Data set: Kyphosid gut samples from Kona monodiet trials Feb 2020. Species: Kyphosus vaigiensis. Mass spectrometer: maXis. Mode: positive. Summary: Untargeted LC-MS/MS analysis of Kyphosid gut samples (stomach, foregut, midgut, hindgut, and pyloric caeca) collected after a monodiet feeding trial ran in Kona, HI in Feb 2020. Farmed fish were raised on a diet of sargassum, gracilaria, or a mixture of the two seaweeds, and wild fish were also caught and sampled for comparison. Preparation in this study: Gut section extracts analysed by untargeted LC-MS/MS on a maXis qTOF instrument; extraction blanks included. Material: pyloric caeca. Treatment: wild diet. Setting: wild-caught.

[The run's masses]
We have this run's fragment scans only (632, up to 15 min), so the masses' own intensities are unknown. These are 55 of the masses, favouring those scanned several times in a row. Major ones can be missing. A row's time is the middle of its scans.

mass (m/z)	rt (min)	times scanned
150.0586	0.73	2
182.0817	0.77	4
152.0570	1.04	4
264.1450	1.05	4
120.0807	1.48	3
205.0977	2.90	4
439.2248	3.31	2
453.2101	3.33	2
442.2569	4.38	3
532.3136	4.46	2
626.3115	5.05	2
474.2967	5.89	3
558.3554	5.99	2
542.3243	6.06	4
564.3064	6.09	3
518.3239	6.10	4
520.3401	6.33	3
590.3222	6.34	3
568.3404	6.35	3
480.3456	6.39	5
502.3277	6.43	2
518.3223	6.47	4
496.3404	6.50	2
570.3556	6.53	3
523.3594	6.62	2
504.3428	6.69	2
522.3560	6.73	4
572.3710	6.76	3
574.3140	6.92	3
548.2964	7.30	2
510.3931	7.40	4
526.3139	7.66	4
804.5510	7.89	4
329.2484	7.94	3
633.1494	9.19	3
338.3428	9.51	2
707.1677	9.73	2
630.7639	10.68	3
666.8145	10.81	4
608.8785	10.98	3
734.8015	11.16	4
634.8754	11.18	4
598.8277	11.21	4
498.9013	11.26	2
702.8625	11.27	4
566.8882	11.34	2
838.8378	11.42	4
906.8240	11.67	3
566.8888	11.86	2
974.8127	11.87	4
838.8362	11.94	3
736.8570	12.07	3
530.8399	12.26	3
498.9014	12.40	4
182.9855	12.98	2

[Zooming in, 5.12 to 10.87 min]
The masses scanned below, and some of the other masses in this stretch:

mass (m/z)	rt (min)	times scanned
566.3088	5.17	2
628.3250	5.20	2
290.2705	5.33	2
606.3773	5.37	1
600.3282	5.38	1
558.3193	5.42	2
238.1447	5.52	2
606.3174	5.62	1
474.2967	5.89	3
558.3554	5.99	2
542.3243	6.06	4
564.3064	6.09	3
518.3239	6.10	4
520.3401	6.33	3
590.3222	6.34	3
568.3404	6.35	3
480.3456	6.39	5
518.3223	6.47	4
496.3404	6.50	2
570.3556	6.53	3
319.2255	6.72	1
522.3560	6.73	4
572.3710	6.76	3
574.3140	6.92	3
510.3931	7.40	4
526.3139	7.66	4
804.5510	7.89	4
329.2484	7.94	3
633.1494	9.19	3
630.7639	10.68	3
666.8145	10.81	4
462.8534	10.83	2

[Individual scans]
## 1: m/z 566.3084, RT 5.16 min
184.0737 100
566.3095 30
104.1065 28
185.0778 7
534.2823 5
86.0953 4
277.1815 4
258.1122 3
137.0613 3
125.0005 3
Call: Tentative composition C26H49NO10P+.
Peaks:
566.3095 C26H49NO10P+ precursor
534.2823 C25H45NO9P+
184.0737 C5H15NO4P+
104.1065 C5H14NO+
86.0953 C5H12N+

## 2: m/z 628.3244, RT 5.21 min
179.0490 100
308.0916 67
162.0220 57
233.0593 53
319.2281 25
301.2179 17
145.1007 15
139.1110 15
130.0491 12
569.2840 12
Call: Candidate ion formulas, none certain: C31H51NO10P+ 0.18. Low-mass fragments fit 145.1007 C11H13+, 130.0491 C5H8NO3+.

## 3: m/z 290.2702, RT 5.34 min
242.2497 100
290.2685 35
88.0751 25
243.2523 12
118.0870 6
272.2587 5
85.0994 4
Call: Tentative composition C16H36NO3+.

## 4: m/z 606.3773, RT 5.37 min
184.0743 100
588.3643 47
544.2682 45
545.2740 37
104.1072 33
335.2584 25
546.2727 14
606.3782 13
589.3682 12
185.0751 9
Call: Precursor loses H2O to 588.3643. Low-mass fragments fit 104.1072 C5H14NO+. Commonly read as 104.1072 (choline), though other structures fit.

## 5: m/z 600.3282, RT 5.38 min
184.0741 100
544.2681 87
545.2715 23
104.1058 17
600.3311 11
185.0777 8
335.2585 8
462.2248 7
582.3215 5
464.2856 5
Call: Tentative composition C30H51NO9P+. This scan alone may not settle the call.
Peaks:
600.3311 C30H51NO9P+ precursor
582.3215 C30H49NO8P+
544.2681 C26H43NO9P+
462.2248 C21H37NO8P+
335.2585 C21H35O3+
184.0741 C5H15NO4P+

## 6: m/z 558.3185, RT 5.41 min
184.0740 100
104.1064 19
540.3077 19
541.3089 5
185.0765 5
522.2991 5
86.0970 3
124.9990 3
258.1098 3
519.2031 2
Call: Tentatively the lipid LPC 20:5;O (C28H48NO8P, [M+H]+).
Peaks:
540.3077 C28H47NO7P+
522.2991 C28H45NO6P+
184.0740 C5H15NO4P+
104.1064 C5H14NO+

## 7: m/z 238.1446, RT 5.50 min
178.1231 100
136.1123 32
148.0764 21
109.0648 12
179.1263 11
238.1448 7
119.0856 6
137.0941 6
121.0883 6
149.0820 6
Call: Likely formula C13H19NO3 ([M+H]+, ion C13H20NO3+).
Peaks:
238.1448 C13H20NO3+ precursor
178.1231 C11H16NO+
148.0764 C9H10NO+
136.1123 C9H14N+
119.0856 C9H11+
109.0648 C7H9O+

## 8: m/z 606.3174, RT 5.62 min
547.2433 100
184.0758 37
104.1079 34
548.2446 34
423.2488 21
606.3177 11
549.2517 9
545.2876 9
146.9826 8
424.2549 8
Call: Probably PC 22:5, C30H50NO8P, as [M+Na]+. Another ion of the same compound would help confirm this.
Peaks:
606.3177 C30H50NNaO8P+ precursor
547.2433 C27H41NaO8P+
184.0758 C12H10NO+

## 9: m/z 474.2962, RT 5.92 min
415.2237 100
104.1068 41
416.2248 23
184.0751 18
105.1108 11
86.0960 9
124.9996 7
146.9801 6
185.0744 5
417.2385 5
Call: Probably LPC O-14:1, C22H46NO6P, as [M+Na]+.
Peaks:
417.2385 C19H39NaO6P+
415.2237 C19H37NaO6P+
104.1068 C5H14NO+
86.0960 C5H12N+

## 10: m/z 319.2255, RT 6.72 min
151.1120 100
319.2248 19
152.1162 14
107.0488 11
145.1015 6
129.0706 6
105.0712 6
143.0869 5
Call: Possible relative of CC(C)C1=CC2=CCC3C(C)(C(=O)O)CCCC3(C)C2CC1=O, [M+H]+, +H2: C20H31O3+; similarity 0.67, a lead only. Candidate ion formulas, none certain: C20H31O3+ 0.22. Low-mass fragments fit 151.1120 C10H15O+, 145.1015 C11H13+, 129.0706 C10H9+.

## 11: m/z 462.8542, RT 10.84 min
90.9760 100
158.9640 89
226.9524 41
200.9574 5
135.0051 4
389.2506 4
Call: Probably not a sample metabolite as such: salt cluster ion, C4H8O10Cl2Na6K+.

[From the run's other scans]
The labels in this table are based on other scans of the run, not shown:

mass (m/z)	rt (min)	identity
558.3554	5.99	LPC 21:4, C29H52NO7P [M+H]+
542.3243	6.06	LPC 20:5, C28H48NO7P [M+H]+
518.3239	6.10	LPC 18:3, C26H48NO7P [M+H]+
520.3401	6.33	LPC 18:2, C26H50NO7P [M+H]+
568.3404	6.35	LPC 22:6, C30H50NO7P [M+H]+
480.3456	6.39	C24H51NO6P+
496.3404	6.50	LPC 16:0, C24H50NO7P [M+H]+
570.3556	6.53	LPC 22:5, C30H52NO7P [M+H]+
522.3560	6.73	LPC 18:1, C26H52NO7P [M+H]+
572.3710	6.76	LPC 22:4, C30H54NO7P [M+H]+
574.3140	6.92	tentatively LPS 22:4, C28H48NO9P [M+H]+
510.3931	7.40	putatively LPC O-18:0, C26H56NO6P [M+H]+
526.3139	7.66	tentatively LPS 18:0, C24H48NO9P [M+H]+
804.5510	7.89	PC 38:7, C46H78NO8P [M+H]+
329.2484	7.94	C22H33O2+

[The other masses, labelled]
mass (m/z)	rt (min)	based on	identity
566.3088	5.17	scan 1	tentatively C26H49NO10P+
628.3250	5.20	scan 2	unassigned
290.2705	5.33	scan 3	tentatively C16H36NO3+
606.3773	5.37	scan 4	unassigned
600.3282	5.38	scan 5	tentatively C30H51NO9P+
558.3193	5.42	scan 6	tentatively LPC 20:5;O, C28H48NO8P [M+H]+
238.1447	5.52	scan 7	probably C13H19NO3 [M+H]+
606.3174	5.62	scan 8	likely PC 22:5, C30H50NO8P [M+Na]+
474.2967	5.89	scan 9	likely LPC O-14:1, C22H46NO6P [M+Na]+
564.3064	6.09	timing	probably [M+Na]+ of the molecule that gives 542.3243 (LPC 20:5)
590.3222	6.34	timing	probably [M+Na]+ of the molecule that gives 568.3404 (LPC 22:6)
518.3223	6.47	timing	probably [M+Na]+ of the molecule that gives 496.3404 (LPC 16:0)
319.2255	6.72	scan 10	unassigned
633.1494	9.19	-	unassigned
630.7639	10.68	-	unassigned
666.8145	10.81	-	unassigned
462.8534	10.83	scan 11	probably a salt cluster ion

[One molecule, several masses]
- At 6.06 min, 2 masses probably come from one molecule, LPC 20:5 (C28H48NO7P): 542.3243 [M+H]+ and 564.3064 [M+Na]+.
- At 6.35 min, 2 masses probably come from one molecule, LPC 22:6 (C30H50NO7P): 568.3404 [M+H]+ and 590.3222 [M+Na]+.
- At 6.50 min, 2 masses probably come from one molecule, LPC 16:0 (C24H50NO7P): 496.3404 [M+H]+ and 518.3223 [M+Na]+.